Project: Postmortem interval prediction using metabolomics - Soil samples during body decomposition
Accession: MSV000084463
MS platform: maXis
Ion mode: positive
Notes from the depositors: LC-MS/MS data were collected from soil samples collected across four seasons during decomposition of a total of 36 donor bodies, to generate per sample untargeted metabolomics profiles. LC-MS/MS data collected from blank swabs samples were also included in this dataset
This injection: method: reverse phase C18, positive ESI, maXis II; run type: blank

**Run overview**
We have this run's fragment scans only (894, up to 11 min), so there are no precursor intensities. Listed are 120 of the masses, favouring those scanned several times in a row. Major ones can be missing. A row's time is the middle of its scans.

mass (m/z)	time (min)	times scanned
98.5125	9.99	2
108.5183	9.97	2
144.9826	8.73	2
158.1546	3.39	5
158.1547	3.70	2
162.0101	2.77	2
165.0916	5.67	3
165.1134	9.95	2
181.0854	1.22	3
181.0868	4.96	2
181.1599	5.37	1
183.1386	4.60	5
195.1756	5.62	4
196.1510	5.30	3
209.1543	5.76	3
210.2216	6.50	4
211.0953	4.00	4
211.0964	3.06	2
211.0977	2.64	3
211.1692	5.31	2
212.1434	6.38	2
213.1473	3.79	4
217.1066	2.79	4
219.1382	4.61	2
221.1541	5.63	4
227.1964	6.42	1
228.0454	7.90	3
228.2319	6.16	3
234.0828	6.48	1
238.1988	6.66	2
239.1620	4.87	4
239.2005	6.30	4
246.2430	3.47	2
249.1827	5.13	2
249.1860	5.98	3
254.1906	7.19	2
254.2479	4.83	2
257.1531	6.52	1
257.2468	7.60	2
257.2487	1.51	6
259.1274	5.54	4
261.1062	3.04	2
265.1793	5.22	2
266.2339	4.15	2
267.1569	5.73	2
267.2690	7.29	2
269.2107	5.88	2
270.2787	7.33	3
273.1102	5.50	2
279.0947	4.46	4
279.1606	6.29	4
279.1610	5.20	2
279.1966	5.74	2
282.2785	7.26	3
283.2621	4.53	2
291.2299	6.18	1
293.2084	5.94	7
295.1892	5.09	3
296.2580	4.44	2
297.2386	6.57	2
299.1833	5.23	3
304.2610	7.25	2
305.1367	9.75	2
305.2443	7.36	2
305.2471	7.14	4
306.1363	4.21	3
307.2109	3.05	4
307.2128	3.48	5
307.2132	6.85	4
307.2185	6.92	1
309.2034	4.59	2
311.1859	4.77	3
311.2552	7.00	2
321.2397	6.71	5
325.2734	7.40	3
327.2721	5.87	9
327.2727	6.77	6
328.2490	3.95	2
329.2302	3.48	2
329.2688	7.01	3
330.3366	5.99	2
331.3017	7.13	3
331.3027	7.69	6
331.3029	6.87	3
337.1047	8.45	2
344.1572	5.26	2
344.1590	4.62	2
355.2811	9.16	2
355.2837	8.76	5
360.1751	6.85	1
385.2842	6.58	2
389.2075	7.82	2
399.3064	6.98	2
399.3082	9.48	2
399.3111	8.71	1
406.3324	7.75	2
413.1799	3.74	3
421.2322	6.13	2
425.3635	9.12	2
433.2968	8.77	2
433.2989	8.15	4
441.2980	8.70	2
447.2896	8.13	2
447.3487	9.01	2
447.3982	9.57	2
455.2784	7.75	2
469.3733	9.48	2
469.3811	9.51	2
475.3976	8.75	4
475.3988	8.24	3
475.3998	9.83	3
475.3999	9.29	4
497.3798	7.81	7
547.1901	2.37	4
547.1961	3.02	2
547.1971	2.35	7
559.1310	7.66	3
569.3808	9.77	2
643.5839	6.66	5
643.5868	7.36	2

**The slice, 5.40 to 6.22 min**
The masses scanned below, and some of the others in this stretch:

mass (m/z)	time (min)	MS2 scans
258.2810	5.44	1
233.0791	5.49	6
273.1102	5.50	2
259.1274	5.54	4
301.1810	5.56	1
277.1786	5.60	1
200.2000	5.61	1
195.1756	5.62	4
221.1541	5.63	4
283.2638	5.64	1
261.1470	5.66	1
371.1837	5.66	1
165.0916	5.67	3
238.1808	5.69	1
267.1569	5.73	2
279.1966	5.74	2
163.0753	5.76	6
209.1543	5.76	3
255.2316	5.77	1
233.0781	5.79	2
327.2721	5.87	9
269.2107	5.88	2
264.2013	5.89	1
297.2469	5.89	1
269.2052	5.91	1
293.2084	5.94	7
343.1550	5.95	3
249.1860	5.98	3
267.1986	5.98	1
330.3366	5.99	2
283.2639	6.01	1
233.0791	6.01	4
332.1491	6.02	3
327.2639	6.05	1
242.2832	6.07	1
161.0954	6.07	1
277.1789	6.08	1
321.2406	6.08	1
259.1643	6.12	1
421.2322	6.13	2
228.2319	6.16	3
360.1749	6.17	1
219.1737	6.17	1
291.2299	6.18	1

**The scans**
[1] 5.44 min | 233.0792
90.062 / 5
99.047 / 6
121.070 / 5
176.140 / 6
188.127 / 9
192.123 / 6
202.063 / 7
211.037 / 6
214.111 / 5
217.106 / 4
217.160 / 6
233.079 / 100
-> Best ion formula, uncertain: C11H14NaO4+. This ion alone may not settle the call.

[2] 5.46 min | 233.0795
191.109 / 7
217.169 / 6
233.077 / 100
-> Best ion formula, uncertain: C11H14NaO4+. This ion alone may not settle the call.

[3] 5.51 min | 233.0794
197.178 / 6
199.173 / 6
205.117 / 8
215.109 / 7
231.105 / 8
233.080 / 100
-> Best ion formula, uncertain: C11H14NaO4+. A better scan would help confirm this.

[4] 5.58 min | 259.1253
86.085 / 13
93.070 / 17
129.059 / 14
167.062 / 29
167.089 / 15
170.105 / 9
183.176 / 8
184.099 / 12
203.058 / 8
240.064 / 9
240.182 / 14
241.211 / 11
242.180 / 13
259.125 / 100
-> Ranked ion formulas (unconfirmed): C15H19N2S+ 0.24. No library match.

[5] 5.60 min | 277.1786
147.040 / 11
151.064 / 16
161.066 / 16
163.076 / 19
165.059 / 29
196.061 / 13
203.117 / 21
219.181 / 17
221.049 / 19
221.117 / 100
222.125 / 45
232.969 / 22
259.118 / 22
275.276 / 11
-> Precursor loses C4H8 to 221.117. Ranked ion formulas (unconfirmed): C17H25O3+ 0.48. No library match.

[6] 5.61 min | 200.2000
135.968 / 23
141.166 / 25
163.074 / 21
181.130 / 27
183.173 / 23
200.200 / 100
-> Best ion formula, uncertain: C12H26NO+.

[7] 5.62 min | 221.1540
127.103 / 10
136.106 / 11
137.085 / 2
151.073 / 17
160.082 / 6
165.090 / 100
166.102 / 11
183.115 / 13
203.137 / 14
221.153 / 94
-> Best ion formula, uncertain: C14H21O2+.
Peak formulas, by exact mass:
- 165.090 C10H13O2+ (loss of C4H8)
- 221.153 precursor
Ranked candidates for C14H20O2 [M+H]+:
- 2,2,5,7,8-Pentamethyl-6-chromanol, Cc1c(C)c2c(c(C)c1O)CCC(C)(C)O2, p=0.26
- other, p=0.74

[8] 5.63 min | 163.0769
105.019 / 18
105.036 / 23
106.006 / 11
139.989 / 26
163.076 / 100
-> Best ion formula, uncertain: C10H11O2+. A better scan would help confirm this.

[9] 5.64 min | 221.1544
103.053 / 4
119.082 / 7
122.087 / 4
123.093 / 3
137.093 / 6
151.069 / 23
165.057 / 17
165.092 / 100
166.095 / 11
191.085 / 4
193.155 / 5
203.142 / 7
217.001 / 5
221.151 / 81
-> Precursor loses C4H8 to 165.092. Ranked ion formulas (unconfirmed): C14H21O2+ 0.55. Under C14H21O2+: assigned product ions: 203.142 C14H19O+, 165.092 C10H13O2+. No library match.

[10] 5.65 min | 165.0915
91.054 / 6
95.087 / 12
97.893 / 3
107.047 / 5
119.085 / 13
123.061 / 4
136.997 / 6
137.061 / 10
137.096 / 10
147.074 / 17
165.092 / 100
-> Best ion formula, uncertain: C10H13O2+.
Peak formulas, by exact mass:
- 91.054 C7H7+ (loss of C3H6O2)
- 95.087 C7H11+ (loss of C3H2O2)
- 119.085 C9H11+ (loss of CH2O2)
- 137.061 C8H9O2+ (loss of C2H4)
- 137.096 C9H13O+ (loss of CO)
- 165.092 precursor
Ranked candidates for C10H12O2 [M+H]+:
- 3-hydroxy-2-prop-2-enylcyclohexa-1,3-diene-1-carbaldehyde, C=CCC1=C(C=O)CCC=C1O, p=0.10
- CCC=Cc1ccc(=O)oc1C, p=0.05
- 2-cyclohepta-2,4,6-trien-1-ylethyl formate, O=COCCC1C=CC=CC=C1, p=0.03
- other, p=0.82

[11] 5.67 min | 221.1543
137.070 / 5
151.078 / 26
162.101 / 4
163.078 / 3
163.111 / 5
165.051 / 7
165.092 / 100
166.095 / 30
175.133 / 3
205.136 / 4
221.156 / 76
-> Precursor loses C4H8 to 165.092. Ranked ion formulas (unconfirmed): C14H21O2+ 0.23. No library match.

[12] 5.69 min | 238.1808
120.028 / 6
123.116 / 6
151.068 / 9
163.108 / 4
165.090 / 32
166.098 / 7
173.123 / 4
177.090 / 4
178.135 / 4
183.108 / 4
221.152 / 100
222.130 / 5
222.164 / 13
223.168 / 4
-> Best ion formula, uncertain: C14H24NO2+.
Peak formulas, by exact mass:
- 123.116 C9H15+
- 165.090 C10H13O2+ (loss of C4H11N)
- 221.152 C14H21O2+ (loss of NH3)

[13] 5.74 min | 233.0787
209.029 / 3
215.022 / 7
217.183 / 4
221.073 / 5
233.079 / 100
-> Best ion formula, uncertain: C11H14NaO4+. A better scan would help confirm this.

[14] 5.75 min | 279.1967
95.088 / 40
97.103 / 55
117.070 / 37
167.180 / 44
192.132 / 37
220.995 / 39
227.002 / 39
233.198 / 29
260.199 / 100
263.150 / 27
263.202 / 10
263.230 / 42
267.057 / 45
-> Fragments with one fitting formula: 167.180 C12H23+, 97.103 C7H13+. No formula scored well. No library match.

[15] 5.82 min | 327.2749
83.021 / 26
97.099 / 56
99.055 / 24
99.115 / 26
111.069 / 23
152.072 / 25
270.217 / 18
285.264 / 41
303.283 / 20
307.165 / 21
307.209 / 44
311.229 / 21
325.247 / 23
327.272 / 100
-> Precursor loses C2H2O to 285.264. Fragments with one fitting formula: 99.115 C7H15+. No formula scored well. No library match.

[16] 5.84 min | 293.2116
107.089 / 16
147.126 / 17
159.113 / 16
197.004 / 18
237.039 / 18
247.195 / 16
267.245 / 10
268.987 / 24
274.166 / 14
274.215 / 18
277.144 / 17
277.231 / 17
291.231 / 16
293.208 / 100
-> Best ion formula, uncertain: C18H29O3+. A better scan would help confirm this. Much of the strong signal is not assigned to this ion.

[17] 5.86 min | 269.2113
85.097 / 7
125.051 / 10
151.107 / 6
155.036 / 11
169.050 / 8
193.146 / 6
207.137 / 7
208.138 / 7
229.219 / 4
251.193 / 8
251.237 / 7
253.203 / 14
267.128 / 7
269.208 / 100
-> Best ion formula, uncertain: C16H29O3+. A better scan would help confirm this.

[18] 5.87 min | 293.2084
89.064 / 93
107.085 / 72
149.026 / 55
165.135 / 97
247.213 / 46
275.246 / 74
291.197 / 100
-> Best ion formula, uncertain: C18H29O3+. A better scan would help confirm this.

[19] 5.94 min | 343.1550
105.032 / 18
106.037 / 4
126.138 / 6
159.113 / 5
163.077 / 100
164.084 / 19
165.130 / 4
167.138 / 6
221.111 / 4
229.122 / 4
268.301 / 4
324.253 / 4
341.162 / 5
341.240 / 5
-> Likely Di(propylene glycol) dibenzoate, CC(COCC(C)OC(=O)c1ccccc1)OC(=O)c1ccccc1 or a close isomer (C20H22O5, [M+H]+). A better scan would help confirm this.
Peak formulas, by exact mass:
- 105.032 C7H5O+
- 163.077 C10H11O2+
- 229.122 C15H17O2+
Ranked candidates for C20H22O5 [M+H]+:
- Di(propylene glycol) dibenzoate, CC(COCC(C)OC(=O)c1ccccc1)OC(=O)c1ccccc1, p=0.39
- 2-(2-benzoyloxypropoxy)propyl benzoate, CC(COC(=O)c1ccccc1)OCC(C)OC(=O)c1ccccc1, p=0.09
- 3-(3-benzoyloxypropoxy)propyl benzoate, O=C(OCCCOCCCOC(=O)c1ccccc1)c1ccccc1, p=0.08
- 2-(1-benzoyloxypropan-2-yloxy)propyl benzoate, CC(COC(=O)c1ccccc1)OC(C)COC(=O)c1ccccc1, p=0.07
- other, p=0.37

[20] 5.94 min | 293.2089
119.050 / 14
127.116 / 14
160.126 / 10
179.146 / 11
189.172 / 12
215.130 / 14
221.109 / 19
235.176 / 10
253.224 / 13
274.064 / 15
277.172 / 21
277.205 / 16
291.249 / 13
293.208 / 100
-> Best ion formula, uncertain: C18H29O3+. A better scan would help confirm this. Much of the strong signal is not assigned to this ion.

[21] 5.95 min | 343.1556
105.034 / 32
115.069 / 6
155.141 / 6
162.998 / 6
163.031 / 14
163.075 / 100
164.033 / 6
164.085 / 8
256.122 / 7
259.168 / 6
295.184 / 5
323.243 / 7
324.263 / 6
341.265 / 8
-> [M+H]+ of C20H22O5; best candidate, uncertain: Di(propylene glycol) dibenzoate, CC(COCC(C)OC(=O)c1ccccc1)OC(=O)c1ccccc1.
Peak formulas, by exact mass:
- 105.034 C7H5O+
- 163.075 C10H11O2+
- 259.168 C17H23O2+ (loss of C3O3)
Ranked candidates for C20H22O5 [M+H]+:
- Di(propylene glycol) dibenzoate, CC(COCC(C)OC(=O)c1ccccc1)OC(=O)c1ccccc1, p=0.63
- 3-(3-benzoyloxypropoxy)propyl benzoate, O=C(OCCCOCCCOC(=O)c1ccccc1)c1ccccc1, p=0.05
- 2-(2-benzoyloxypropoxy)propyl benzoate, CC(COC(=O)c1ccccc1)OCC(C)OC(=O)c1ccccc1, p=0.04
- other, p=0.28

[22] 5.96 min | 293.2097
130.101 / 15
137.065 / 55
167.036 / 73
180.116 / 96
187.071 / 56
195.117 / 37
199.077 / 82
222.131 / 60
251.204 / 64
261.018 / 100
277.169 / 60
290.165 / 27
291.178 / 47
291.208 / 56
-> Best ion formula, uncertain: C18H29O3+. A better scan would help confirm this.

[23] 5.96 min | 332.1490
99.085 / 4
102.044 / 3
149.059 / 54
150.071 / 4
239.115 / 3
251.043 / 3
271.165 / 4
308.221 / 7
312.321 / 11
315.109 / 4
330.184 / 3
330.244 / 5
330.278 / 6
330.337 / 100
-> Ion formula C18H22NO5+; adduct and structure open. A better scan would help confirm this. Much of the strong signal is not assigned to this ion.

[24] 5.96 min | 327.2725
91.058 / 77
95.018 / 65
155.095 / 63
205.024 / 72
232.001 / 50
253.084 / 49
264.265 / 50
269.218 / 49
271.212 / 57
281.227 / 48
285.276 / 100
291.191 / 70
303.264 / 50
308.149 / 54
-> Precursor loses C4H8 to 271.212. No formula scored well. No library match.

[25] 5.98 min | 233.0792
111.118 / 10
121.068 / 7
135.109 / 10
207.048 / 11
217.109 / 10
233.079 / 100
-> Best ion formula, uncertain: C11H14NaO4+. This ion alone may not settle the call.

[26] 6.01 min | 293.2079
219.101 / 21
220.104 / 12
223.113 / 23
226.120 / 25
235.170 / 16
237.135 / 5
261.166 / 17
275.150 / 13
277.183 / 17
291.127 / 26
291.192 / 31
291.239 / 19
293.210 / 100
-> Best ion formula, uncertain: C16H30NaO3+. This ion alone may not settle the call.

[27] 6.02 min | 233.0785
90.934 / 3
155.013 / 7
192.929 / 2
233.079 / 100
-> Ion formula C11H14NaO4+; adduct and structure open. This ion alone may not settle the call.

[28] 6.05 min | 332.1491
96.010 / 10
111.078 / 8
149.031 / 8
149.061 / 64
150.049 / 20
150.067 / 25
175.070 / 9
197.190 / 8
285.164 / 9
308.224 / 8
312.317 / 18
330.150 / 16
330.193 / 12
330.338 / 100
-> Best ion formula, uncertain: C18H22NO5+. A better scan would help confirm this. Much of the strong signal is not assigned to this ion.

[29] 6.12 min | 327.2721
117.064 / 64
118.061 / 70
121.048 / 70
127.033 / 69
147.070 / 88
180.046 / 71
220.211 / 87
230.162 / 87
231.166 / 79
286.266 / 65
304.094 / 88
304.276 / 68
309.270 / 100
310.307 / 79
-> Fragments with one fitting formula: 117.064 C4H9N2O2+. No formula scored well. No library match.

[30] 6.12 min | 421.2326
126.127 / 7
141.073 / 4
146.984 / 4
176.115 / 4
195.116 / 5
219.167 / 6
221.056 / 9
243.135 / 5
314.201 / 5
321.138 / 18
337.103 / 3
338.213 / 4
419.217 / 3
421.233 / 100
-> Best ion formula, uncertain: C18H39NaO7P+.

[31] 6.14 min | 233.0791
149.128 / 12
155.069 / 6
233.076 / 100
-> Best ion formula, uncertain: C11H14NaO4+. This ion alone may not settle the call.

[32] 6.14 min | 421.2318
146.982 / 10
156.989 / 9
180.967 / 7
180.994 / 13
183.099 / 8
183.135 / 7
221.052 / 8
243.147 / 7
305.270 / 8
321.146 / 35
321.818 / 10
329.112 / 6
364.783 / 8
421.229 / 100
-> [M+Na]+ of C18H39O7P; best candidate, uncertain: Tri(butoxyethyl)phosphate, CCCCOCCOP(=O)(OCCOCCCC)OCCOCCCC. Likely class: Organic phosphoric acids and derivatives.
Peak formulas, by exact mass:
- 146.982 C2H5NaO4P+
- 183.135 C9H20NaO2+
- 305.270 C17H37O4+
- 321.146 C12H27NaO6P+
- 421.229 precursor
Ranked candidates for C18H39O7P [M+Na]+:
- Tri(butoxyethyl)phosphate, CCCCOCCOP(=O)(OCCOCCCC)OCCOCCCC, p=0.69
- tris(5-methoxypentyl) phosphate, COCCCCCOP(=O)(OCCCCCOC)OCCCCCOC, p=0.03
- other, p=0.28

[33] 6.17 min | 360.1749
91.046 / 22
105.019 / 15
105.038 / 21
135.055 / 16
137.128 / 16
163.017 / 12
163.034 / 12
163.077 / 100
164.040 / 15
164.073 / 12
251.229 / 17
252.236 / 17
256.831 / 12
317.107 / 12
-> Best ion formula, uncertain: C20H26NO5+. A better scan would help confirm this. Much of the strong signal is not assigned to this ion.

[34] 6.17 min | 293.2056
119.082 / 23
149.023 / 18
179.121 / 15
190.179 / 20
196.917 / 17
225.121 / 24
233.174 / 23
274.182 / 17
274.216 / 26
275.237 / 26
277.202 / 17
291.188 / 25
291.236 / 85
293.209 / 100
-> Best ion formula, uncertain: C16H30NaO3+. This ion alone may not settle the call. Much of the strong signal is not assigned to this ion.

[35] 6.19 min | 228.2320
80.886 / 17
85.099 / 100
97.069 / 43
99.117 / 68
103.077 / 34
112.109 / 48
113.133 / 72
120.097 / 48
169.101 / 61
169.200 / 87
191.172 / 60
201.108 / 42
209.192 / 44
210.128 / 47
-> Fragments with one fitting formula: 113.133 C8H17+, 99.117 C7H15+. No formula scored well. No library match.

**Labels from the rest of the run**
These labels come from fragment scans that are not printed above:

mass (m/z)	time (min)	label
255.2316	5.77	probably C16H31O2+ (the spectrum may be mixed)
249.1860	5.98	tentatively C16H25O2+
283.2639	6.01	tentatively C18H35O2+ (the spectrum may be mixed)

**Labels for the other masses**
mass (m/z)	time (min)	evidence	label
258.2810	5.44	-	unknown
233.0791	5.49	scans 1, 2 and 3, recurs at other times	tentatively C11H14NaO4+ (perhaps background, or a peak's tail)
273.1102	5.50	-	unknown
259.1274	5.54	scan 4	unknown
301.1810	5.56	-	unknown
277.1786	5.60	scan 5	unknown
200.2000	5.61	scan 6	tentatively C12H26NO+
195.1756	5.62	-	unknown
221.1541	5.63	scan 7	tentatively C14H21O2+
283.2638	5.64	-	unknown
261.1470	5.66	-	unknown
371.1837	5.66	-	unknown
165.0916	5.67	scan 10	tentatively C10H13O2+
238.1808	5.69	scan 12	tentatively C14H24NO2+
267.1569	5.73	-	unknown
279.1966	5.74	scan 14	unknown
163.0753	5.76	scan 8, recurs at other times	tentatively C10H11O2+ (perhaps background, or a peak's tail)
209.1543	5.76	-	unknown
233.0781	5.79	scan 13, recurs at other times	tentatively C11H14NaO4+ (perhaps background, or a peak's tail)
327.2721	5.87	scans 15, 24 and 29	unknown
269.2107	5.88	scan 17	tentatively C16H29O3+
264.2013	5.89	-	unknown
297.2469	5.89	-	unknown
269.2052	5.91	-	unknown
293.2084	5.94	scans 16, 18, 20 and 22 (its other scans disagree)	tentatively C18H29O3+ (the spectrum may be mixed)
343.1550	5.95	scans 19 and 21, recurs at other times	likely Di(propylene glycol) dibenzoate or an isomer, C20H22O5 [M+H]+, usually a lab contaminant (perhaps background, or a peak's tail)
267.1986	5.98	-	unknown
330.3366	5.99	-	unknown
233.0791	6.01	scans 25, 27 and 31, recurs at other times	tentatively C11H14NaO4+ (perhaps background, or a peak's tail)
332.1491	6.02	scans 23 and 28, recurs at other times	probably C18H22NO5+ (the spectrum may be mixed) (perhaps background, or a peak's tail)
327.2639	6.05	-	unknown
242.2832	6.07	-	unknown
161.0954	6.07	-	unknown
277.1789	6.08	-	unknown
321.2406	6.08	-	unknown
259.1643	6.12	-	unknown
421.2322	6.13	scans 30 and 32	tentatively Tri(butoxyethyl)phosphate, C18H39O7P [M+Na]+, usually a lab contaminant
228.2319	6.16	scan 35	unknown
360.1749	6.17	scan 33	tentatively C20H26NO5+ (the spectrum may be mixed)
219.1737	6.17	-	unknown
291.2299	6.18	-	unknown